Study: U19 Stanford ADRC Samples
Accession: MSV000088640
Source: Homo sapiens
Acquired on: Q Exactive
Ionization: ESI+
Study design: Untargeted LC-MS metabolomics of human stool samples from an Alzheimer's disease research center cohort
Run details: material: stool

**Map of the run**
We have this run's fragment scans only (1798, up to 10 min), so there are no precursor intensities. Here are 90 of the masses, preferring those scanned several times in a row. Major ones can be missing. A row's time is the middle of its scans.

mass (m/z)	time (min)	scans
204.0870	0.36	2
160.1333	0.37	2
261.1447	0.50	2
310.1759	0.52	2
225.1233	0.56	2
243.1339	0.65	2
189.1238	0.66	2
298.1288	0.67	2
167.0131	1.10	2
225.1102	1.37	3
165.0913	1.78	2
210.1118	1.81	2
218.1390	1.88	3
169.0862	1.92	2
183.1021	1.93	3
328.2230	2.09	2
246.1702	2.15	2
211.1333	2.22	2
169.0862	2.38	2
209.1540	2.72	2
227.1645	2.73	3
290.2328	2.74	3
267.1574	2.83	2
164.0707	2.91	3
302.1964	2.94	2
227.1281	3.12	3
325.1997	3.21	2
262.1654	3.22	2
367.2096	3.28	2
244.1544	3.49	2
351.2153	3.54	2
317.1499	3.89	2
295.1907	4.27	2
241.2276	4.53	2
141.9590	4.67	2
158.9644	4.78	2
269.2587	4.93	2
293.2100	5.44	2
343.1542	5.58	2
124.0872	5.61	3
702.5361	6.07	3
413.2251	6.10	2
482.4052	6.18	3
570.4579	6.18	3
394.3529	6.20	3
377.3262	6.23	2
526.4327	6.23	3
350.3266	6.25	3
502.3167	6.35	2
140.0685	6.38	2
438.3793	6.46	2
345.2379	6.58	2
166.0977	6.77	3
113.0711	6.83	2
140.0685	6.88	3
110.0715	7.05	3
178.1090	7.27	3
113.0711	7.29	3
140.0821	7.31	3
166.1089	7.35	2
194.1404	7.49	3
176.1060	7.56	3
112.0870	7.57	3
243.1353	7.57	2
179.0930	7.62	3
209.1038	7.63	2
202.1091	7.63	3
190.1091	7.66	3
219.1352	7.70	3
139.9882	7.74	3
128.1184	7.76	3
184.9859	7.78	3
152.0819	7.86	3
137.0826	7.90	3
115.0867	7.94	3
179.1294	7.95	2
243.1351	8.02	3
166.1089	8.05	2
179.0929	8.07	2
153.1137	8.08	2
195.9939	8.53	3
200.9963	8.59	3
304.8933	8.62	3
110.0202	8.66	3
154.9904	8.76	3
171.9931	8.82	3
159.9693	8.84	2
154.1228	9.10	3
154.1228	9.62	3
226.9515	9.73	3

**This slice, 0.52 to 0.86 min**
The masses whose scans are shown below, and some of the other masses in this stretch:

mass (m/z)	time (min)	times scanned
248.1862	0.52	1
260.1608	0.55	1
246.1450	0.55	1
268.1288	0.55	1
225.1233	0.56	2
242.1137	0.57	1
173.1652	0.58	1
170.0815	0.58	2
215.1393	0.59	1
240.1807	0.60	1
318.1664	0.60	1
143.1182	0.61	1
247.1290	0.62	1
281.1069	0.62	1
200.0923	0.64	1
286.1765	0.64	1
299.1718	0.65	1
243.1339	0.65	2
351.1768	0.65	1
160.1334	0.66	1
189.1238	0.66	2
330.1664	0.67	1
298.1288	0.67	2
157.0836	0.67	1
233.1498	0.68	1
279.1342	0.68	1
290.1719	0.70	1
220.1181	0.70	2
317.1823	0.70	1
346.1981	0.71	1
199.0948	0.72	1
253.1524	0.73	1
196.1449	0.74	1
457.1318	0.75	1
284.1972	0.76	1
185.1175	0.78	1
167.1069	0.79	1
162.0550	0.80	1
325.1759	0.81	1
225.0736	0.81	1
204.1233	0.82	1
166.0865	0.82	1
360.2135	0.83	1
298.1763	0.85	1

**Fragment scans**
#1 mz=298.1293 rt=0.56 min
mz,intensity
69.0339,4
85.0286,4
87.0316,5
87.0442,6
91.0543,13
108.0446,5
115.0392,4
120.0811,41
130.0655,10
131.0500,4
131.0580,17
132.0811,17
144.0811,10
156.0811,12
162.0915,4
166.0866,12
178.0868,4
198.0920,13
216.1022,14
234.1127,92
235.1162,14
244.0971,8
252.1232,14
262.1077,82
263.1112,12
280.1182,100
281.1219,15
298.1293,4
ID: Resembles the [M+H]+ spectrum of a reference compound (O=CC(NC(Cc1ccccc1)C(=O)O)C(O)C(O)C(O)CO, m/z 328.1391); the precursor differs by -CH2O. That gives C14H19NO6 ([M+H]+). The scaffold is a hypothesis.
Annotated peaks: 69.0339 = C4H5O+; 85.0286 = C4H5O2+; 87.0442 = C4H7O2+; 91.0543 = C7H7+; 120.0811 = C8H10N+; 130.0655 = C9H8N+; 131.0500 = C9H7O+; 132.0811 = C9H10N+; 144.0811 = C10H10N+; 156.0811 = C11H10N+; 162.0915 = C10H12NO+; 166.0866 = C9H12NO2+; 178.0868 = C10H12NO2+; 198.0920 = C13H12NO+; 216.1022 = C13H14NO2+; 234.1127 = C13H16NO3+ (loss of CH2O2 + H2O); 244.0971 = C14H14NO3+ (loss of 3 H2O); 252.1232 = C13H18NO4+ (loss of CH2O2); 262.1077 = C14H16NO4+ (loss of 2 H2O); 280.1182 = C14H18NO5+ (loss of H2O); 298.1293 = precursor

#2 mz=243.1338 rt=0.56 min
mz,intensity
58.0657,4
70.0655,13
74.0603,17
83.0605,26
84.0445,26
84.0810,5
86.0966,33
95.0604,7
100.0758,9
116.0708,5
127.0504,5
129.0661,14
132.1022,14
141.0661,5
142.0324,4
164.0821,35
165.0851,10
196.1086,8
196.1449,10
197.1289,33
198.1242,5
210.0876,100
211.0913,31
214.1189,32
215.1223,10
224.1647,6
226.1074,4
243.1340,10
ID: Tentative composition C11H19N2O4+.

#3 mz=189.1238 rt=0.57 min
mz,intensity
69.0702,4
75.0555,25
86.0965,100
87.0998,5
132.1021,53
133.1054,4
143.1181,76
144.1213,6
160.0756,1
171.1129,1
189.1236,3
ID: Ion C8H17N2O3+, likely [M+H]+ of C8H16N2O3; structure open. Likely class: Carboxylic acids and derivatives.
Possible structures for C8H16N2O3 [M+H]+ (probability): Gly-Ile, CCC(C)C(NC(=O)CN)C(=O)O: 15%; Gly-Leu, CC(C)CC(NC(=O)CN)C(=O)O: 12%; something else: 73%
Annotated peaks: 75.0555 = C2H7N2O+; 86.0965 = C5H12N+; 132.1021 = C6H14NO2+ (loss of C2H3NO); 143.1181 = C7H15N2O+ (loss of CH2O2); 189.1236 = precursor

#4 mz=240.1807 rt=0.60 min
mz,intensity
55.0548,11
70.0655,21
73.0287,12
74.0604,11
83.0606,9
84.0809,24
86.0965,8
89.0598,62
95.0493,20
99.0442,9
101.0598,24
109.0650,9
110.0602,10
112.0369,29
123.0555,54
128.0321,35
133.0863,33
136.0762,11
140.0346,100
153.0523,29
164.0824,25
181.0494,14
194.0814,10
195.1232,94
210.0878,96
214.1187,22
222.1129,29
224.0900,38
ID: The ion is C10H26NO5+. A better scan would help confirm this. Some main peaks are unassigned, so the spectrum may be mixed.

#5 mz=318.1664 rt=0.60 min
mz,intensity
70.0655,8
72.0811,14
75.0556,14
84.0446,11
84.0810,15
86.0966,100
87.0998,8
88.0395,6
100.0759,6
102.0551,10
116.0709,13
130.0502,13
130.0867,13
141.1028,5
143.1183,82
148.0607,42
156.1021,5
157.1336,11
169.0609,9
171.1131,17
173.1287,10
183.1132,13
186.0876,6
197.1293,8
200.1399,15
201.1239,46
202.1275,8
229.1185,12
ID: Ion C13H24N3O6+, likely [M+H]+ of C13H23N3O6; structure open.
Annotated peaks: 70.0655 = C4H8N+; 72.0811 = C4H10N+; 75.0556 = C2H7N2O+; 84.0446 = C4H6NO+; 84.0810 = C5H10N+; 86.0966 = C5H12N+; 88.0395 = C3H6NO2+; 100.0759 = C5H10NO+; 102.0551 = C4H8NO2+; 116.0709 = C5H10NO2+; 130.0502 = C5H8NO3+; 130.0867 = C6H12NO2+; 141.1028 = C7H13N2O+; 143.1183 = C7H15N2O+; 148.0607 = C5H10NO4+; 156.1021 = C8H14NO2+; 157.1336 = C8H17N2O+; 169.0609 = C7H9N2O3+; 171.1131 = C8H15N2O2+; 173.1287 = C8H17N2O2+; 183.1132 = C9H15N2O2+; 186.0876 = C7H12N3O3+; 197.1293 = C10H17N2O2+; 200.1399 = C9H18N3O2+; 201.1239 = C9H17N2O3+; 229.1185 = C10H17N2O4+ (loss of C3H7NO2)

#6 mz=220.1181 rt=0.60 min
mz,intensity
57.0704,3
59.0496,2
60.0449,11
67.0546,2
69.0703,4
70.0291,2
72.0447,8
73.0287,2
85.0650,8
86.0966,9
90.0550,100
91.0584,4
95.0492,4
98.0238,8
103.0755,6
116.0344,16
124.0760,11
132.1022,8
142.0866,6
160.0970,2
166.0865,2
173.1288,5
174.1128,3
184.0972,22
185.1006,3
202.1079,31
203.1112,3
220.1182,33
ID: [M+H]+, C9H17NO5, C(=O)(NCCC(=O)O)C(O)C(C)(C)CO, pantothenic acid [level 2]. Class: Organic oxygen compounds / Organooxygen compounds.
Annotated peaks: 57.0704 = C4H9+; 59.0496 = C3H7O+; 67.0546 = C5H7+; 69.0703 = C5H9+; 70.0291 = C3H4NO+; 72.0447 = C3H6NO+; 73.0287 = C3H5O2+; 85.0650 = C5H9O+; 86.0966 = C5H12N+; 90.0550 = C3H8NO2+; 95.0492 = C6H7O+; 98.0238 = C4H4NO2+; 103.0755 = C5H11O2+ (piece *C(O)C(C)(C)CO); 116.0344 = C4H6NO3+ (piece *C(=O)NCCC(=O)O); 124.0760 = C7H10NO+; 142.0866 = C7H12NO2+ (loss of C2H6O3); 160.0970 = C7H14NO3+ (piece *CNC(=O)C(O)C(C)(C)CO); 166.0865 = C9H12NO2+ (loss of 3 H2O); 174.1128 = C8H16NO3+ (loss of CH2O2); 184.0972 = C9H14NO3+ (loss of 2 H2O); 202.1079 = C9H16NO4+ (loss of H2O); 220.1182 = precursor

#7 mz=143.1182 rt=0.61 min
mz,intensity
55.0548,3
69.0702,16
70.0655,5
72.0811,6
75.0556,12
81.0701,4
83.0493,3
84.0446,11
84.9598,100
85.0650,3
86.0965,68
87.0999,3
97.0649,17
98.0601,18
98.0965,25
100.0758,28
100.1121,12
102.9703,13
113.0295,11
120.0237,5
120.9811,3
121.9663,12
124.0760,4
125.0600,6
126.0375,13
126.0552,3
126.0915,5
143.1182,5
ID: Tentative composition C7H15N2O+.
Annotated peaks: 69.0702 = C5H9+ (loss of C2H6N2O); 70.0655 = C4H8N+ (loss of C3H7NO); 72.0811 = C4H10N+ (loss of C3H5NO); 75.0556 = C2H7N2O+ (loss of C5H8); 81.0701 = C6H9+ (loss of CH6N2O); 84.0446 = C4H6NO+ (loss of C3H9N); 86.0965 = C5H12N+ (loss of C2H3NO); 97.0649 = C6H9O+ (loss of CH6N2); 98.0601 = C5H8NO+ (loss of C2H7N); 98.0965 = C6H12N+ (loss of CH3NO); 100.0758 = C5H10NO+ (loss of C2H5N); 100.1121 = C6H14N+ (loss of HNCO); 126.0915 = C7H12NO+ (loss of NH3); 143.1182 = precursor

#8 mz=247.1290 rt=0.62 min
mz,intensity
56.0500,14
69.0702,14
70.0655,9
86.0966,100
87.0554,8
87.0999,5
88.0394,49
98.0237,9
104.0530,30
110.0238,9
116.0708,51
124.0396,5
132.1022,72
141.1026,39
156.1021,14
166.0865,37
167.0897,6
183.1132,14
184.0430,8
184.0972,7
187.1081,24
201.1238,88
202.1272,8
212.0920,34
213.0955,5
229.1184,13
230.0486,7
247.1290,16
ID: Ion C10H19N2O5+, likely [M+H]+ of C10H18N2O5; structure open. Likely class: Carboxylic acids and derivatives.
Possible structures for C10H18N2O5 [M+H]+ (probability): Asp-Ile, CCC(C)C(NC(=O)C(N)CC(=O)O)C(=O)O: 17%; aspartylleucine, CC(C)CC(NC(=O)C(N)CC(=O)O)C(=O)O: 7%; something else: 76%
Annotated peaks: 56.0500 = C3H6N+; 69.0702 = C5H9+; 70.0655 = C4H8N+; 86.0966 = C5H12N+; 87.0554 = C3H7N2O+; 88.0394 = C3H6NO2+; 98.0237 = C4H4NO2+; 110.0238 = C5H4NO2+; 116.0708 = C5H10NO2+; 124.0396 = C6H6NO2+; 132.1022 = C6H14NO2+; 141.1026 = C7H13N2O+; 156.1021 = C8H14NO2+ (loss of C2H5NO3); 166.0865 = C9H12NO2+; 183.1132 = C9H15N2O2+ (loss of CH2O2 + H2O); 184.0972 = C9H14NO3+ (loss of CH5NO2); 187.1081 = C8H15N2O3+ (loss of C2H4O2); 201.1238 = C9H17N2O3+ (loss of CH2O2); 212.0920 = C10H14NO4+ (loss of H2O + NH3); 229.1184 = C10H17N2O4+ (loss of H2O); 247.1290 = precursor

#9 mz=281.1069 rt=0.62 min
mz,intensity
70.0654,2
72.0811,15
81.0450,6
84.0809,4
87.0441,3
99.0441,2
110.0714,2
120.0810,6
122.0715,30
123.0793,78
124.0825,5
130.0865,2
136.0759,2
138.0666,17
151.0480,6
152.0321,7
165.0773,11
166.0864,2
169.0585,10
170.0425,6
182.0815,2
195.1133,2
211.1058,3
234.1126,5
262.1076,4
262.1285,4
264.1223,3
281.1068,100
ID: Tentative composition C12H17N4O2S+.
Possible structures (probability): Cc1ncc(Cn2c(C)c(CCO)sc2=O)c(N)n1 as [M+H]+: 19%; Cc1ncc(C[n+]2csc(C(O)CO)c2C)c(N)n1 as [M]+: 4%; Cc1ncc(C[n+]2csc(CC(O)O)c2C)c(N)n1 as [M]+ (in silico): 4%; something else: 73%
Annotated peaks: 72.0811 = C4H10N+; 81.0450 = C4H5N2+; 84.0809 = C5H10N+; 120.0810 = C8H10N+; 122.0715 = C6H8N3+; 123.0793 = C6H9N3+•; 138.0666 = C6H8N3O+; 165.0773 = C7H9N4O+; 281.1068 = precursor

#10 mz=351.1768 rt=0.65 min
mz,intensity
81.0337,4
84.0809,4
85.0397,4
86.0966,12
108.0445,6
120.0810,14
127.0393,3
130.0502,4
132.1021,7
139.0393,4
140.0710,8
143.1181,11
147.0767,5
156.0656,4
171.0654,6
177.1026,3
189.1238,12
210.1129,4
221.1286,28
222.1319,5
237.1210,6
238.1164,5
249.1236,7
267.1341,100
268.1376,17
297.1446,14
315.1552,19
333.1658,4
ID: Ion C14H27N2O8+, likely [M+H]+ of C14H26N2O8; structure open. Likely class: Carboxylic acids and derivatives.
Annotated peaks: 81.0337 = C5H5O+; 85.0397 = C3H5N2O+; 86.0966 = C5H12N+; 108.0445 = C6H6NO+; 120.0810 = C8H10N+; 130.0502 = C5H8NO3+; 132.1021 = C6H14NO2+; 139.0393 = C7H7O3+; 140.0710 = C7H10NO2+; 143.1181 = C7H15N2O+; 147.0767 = C5H11N2O3+; 171.0654 = C8H11O4+; 189.1238 = C8H17N2O3+; 210.1129 = C11H16NO3+; 221.1286 = C12H17N2O2+; 249.1236 = C13H17N2O3+; 267.1341 = C13H19N2O4+; 297.1446 = C14H21N2O5+ (loss of 3 H2O); 315.1552 = C14H23N2O6+ (loss of 2 H2O)

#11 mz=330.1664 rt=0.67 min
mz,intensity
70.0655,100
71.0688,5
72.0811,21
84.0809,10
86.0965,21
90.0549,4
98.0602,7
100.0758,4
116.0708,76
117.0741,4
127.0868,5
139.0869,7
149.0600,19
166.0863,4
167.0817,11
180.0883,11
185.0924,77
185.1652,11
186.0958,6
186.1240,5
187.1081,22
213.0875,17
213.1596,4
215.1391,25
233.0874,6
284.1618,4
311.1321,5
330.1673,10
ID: Ion C14H24N3O6+, likely [M+H]+ of C14H23N3O6; structure open.
Annotated peaks: 70.0655 = C4H8N+; 72.0811 = C4H10N+; 84.0809 = C5H10N+; 86.0965 = C5H12N+; 98.0602 = C5H8NO+; 116.0708 = C5H10NO2+; 127.0868 = C6H11N2O+; 139.0869 = C7H11N2O+; 149.0600 = C9H9O2+; 167.0817 = C8H11N2O2+; 185.0924 = C8H13N2O3+; 185.1652 = C10H21N2O+; 186.1240 = C8H16N3O2+; 187.1081 = C8H15N2O3+; 213.0875 = C9H13N2O4+; 213.1596 = C11H21N2O2+; 215.1391 = C10H19N2O3+; 284.1618 = C13H22N3O4+ (loss of CH2O2); 330.1673 = precursor

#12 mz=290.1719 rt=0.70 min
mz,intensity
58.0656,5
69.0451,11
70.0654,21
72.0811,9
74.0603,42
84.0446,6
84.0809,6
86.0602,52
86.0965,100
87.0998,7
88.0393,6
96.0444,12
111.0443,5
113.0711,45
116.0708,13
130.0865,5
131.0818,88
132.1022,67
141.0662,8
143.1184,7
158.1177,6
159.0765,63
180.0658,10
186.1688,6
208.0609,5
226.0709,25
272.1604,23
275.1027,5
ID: Ion C12H24N3O5+, likely [M+H]+ of C12H23N3O5; structure open. Likely class: Carboxylic acids and derivatives.
Possible structures for C12H23N3O5 [M+H]+ (probability): Gly-Thr-Leu, CC(C)CC(NC(=O)C(NC(=O)CN)C(C)O)C(=O)O: 12%; Ser-Ala-Leu, CC(C)CC(NC(=O)C(C)NC(=O)C(N)CO)C(=O)O: 3%; something else: 85%
Annotated peaks: 58.0656 = C3H8N+; 69.0451 = C3H5N2+; 70.0654 = C4H8N+; 72.0811 = C4H10N+; 74.0603 = C3H8NO+; 84.0446 = C4H6NO+; 84.0809 = C5H10N+; 86.0602 = C4H8NO+; 86.0965 = C5H12N+; 88.0393 = C3H6NO2+; 96.0444 = C5H6NO+; 111.0443 = C6H7O2+; 113.0711 = C5H9N2O+; 116.0708 = C5H10NO2+; 130.0865 = C6H12NO2+; 131.0818 = C5H11N2O2+; 132.1022 = C6H14NO2+; 141.0662 = C6H9N2O2+; 143.1184 = C7H15N2O+; 158.1177 = C8H16NO2+; 159.0765 = C6H11N2O3+; 180.0658 = C9H10NO3+; 272.1604 = C12H22N3O4+ (loss of H2O)

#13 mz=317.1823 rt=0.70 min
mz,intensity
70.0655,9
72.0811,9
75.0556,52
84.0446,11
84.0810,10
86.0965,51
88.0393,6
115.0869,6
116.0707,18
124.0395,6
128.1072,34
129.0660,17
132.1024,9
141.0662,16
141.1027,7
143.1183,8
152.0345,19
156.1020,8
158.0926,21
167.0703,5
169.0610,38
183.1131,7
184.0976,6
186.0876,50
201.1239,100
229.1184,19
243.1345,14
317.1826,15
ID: Ion C13H25N4O5+, likely [M+H]+ of C13H24N4O5; structure open.
Annotated peaks: 70.0655 = C4H8N+; 72.0811 = C4H10N+; 75.0556 = C2H7N2O+; 84.0446 = C4H6NO+; 84.0810 = C5H10N+; 86.0965 = C5H12N+; 88.0393 = C3H6NO2+; 115.0869 = C5H11N2O+; 116.0707 = C5H10NO2+; 124.0395 = C6H6NO2+; 128.1072 = C7H14NO+; 129.0660 = C5H9N2O2+; 132.1024 = C6H14NO2+; 141.0662 = C6H9N2O2+; 141.1027 = C7H13N2O+; 143.1183 = C7H15N2O+; 152.0345 = C7H6NO3+; 156.1020 = C8H14NO2+; 158.0926 = C6H12N3O2+; 167.0703 = C9H11O3+; 169.0610 = C7H9N2O3+; 183.1131 = C9H15N2O2+; 184.0976 = C9H14NO3+; 186.0876 = C7H12N3O3+; 201.1239 = C9H17N2O3+; 229.1184 = C10H17N2O4+ (loss of C3H8N2O); 243.1345 = C11H19N2O4+ (loss of C2H6N2O); 317.1826 = precursor

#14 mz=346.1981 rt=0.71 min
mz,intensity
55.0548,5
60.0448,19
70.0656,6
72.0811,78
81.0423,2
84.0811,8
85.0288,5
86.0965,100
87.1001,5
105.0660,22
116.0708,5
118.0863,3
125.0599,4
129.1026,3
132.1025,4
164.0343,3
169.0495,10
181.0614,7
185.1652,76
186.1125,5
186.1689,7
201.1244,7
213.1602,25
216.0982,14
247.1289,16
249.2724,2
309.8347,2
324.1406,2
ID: Ion C15H28N3O6+, likely [M+H]+ of C15H27N3O6; structure open. Likely class: Polypeptides.
Possible structures for C15H27N3O6 [M+H]+ (probability): Val-Leu-Asp, CC(C)CC(NC(=O)C(N)C(C)C)C(=O)NC(CC(=O)O)C(=O)O: 11%; Val-Ile-Asp, CCC(C)C(NC(=O)C(N)C(C)C)C(=O)NC(CC(=O)O)C(=O)O: 5%; Leu-Val-Asp, CC(C)CC(N)C(=O)NC(C(=O)NC(CC(=O)O)C(=O)O)C(C)C: 3%; something else: 81%
Annotated peaks: 55.0548 = C4H7+; 60.0448 = C2H6NO+; 70.0656 = C4H8N+; 72.0811 = C4H10N+; 84.0811 = C5H10N+; 85.0288 = C4H5O2+; 86.0965 = C5H12N+; 105.0660 = C3H9N2O2+; 116.0708 = C5H10NO2+; 125.0599 = C7H9O2+; 169.0495 = C8H9O4+; 181.0614 = C8H9N2O3+; 185.1652 = C10H21N2O+; 186.1125 = C9H16NO3+; 201.1244 = C9H17N2O3+; 213.1602 = C11H21N2O2+; 216.0982 = C8H14N3O4+; 247.1289 = C10H19N2O5+ (loss of C5H9NO)

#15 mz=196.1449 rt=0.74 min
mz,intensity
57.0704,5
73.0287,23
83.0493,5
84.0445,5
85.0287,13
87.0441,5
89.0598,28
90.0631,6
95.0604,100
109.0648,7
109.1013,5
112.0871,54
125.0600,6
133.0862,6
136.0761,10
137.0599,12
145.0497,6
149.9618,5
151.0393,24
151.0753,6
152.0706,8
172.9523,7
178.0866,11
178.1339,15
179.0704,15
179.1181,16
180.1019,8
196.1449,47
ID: Ion C10H18N3O+, likely [M+H]+ of C10H17N3O; structure open. Likely class: Fatty Acyls.
Annotated peaks: 57.0704 = C4H9+; 83.0493 = C5H7O+; 84.0445 = C4H6NO+; 95.0604 = C5H7N2+; 109.0648 = C7H9O+ (loss of C3H9N3); 109.1013 = C8H13+ (loss of C2H5N3O); 112.0871 = C5H10N3+ (loss of C5H8O); 136.0761 = C8H10NO+ (loss of C2H8N2); 178.1339 = C10H16N3+ (loss of H2O); 179.1181 = C10H15N2O+ (loss of NH3); 196.1449 = precursor

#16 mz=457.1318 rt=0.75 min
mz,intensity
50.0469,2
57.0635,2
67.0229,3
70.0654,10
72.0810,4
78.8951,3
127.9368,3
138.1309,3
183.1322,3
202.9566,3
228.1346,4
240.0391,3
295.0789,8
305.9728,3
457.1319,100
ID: Losses from the precursor: C6H10O5 to 295.0789. Low-mass fragments fit 72.0810 C4H10N+, 70.0654 C4H8N+. Commonly read as 70.0654 (proline immonium), though other structures fit. Formula: undetermined. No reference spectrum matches.

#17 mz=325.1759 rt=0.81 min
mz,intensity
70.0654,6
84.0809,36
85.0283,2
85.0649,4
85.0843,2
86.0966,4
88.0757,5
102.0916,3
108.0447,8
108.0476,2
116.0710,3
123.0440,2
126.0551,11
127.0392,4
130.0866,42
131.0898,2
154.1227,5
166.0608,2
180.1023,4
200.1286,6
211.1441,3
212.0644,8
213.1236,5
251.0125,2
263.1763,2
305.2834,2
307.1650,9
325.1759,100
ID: Tentative composition C16H25N2O5+.
Annotated peaks: 70.0654 = C4H8N+; 84.0809 = C5H10N+; 85.0283 = C4H5O2+; 85.0649 = C5H9O+; 86.0966 = C5H12N+; 88.0757 = C4H10NO+; 102.0916 = C5H12NO+; 108.0447 = C6H6NO+; 116.0710 = C5H10NO2+; 123.0440 = C7H7O2+; 126.0551 = C6H8NO2+; 127.0392 = C6H7O3+; 130.0866 = C6H12NO2+; 154.1227 = C9H16NO+; 180.1023 = C10H14NO2+; 200.1286 = C10H18NO3+; 211.1441 = C11H19N2O2+; 213.1236 = C10H17N2O3+; 263.1763 = C15H23N2O2+ (loss of CH2O3); 307.1650 = C16H23N2O4+ (loss of H2O); 325.1759 = precursor

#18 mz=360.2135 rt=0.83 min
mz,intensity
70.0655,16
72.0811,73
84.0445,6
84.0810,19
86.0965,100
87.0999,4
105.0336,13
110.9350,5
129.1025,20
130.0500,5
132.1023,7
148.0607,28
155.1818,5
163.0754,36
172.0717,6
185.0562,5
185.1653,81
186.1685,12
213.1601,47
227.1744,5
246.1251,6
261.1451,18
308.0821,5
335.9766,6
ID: Ion C16H30N3O6+, likely [M+H]+ of C16H29N3O6; structure open.
Possible structures for C16H29N3O6 [M+H]+ (probability): Val-Leu-Glu, CC(C)CC(NC(=O)C(N)C(C)C)C(=O)NC(CCC(=O)O)C(=O)O: 12%; something else: 88%
Annotated peaks: 70.0655 = C4H8N+; 72.0811 = C4H10N+; 84.0445 = C4H6NO+; 84.0810 = C5H10N+; 86.0965 = C5H12N+; 105.0336 = C7H5O+; 129.1025 = C6H13N2O+; 130.0500 = C5H8NO3+; 132.1023 = C6H14NO2+; 148.0607 = C5H10NO4+; 163.0754 = C10H11O2+; 172.0717 = C6H10N3O3+; 185.0562 = C7H9N2O4+; 185.1653 = C10H21N2O+; 213.1601 = C11H21N2O2+; 261.1451 = C11H21N2O5+ (loss of C5H9NO)

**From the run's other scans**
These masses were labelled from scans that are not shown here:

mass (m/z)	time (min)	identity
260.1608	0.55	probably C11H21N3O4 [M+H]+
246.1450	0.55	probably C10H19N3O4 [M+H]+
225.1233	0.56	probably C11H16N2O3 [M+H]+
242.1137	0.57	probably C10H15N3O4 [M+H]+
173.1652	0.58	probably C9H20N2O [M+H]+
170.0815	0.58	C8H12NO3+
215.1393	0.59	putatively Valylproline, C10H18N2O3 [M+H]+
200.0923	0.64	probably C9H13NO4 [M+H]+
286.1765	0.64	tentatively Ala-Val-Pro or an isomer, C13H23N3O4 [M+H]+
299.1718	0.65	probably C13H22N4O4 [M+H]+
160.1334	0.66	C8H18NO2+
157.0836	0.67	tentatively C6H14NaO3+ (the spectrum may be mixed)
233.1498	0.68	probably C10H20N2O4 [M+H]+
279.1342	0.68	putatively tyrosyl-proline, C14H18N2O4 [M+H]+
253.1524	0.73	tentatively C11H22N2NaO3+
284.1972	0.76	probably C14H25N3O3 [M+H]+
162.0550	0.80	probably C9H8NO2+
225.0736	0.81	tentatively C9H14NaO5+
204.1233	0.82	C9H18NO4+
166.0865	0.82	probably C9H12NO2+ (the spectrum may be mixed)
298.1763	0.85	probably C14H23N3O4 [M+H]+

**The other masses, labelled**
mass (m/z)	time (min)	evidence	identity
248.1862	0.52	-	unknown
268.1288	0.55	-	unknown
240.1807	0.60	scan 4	probably C10H26NO5+ (the spectrum may be mixed)
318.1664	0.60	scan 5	probably C13H23N3O6 [M+H]+
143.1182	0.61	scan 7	tentatively C7H15N2O+
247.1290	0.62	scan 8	probably C10H18N2O5 [M+H]+
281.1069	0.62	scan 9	tentatively C12H17N4O2S+
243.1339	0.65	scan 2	tentatively C11H19N2O4+
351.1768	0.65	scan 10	probably C14H26N2O8 [M+H]+
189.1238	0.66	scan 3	probably C8H16N2O3 [M+H]+
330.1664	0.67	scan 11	probably C14H23N3O6 [M+H]+
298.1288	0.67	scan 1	probably C14H19NO6 [M+H]+
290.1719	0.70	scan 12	probably C12H23N3O5 [M+H]+
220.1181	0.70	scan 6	putatively pantothenic acid, C9H17NO5 [M+H]+
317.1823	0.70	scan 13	probably C13H24N4O5 [M+H]+
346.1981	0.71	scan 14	probably C15H27N3O6 [M+H]+
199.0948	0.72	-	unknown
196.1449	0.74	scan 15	probably C10H17N3O [M+H]+
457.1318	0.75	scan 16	unknown
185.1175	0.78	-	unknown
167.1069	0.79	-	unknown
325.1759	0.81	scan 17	tentatively C16H25N2O5+
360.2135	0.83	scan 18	probably C16H29N3O6 [M+H]+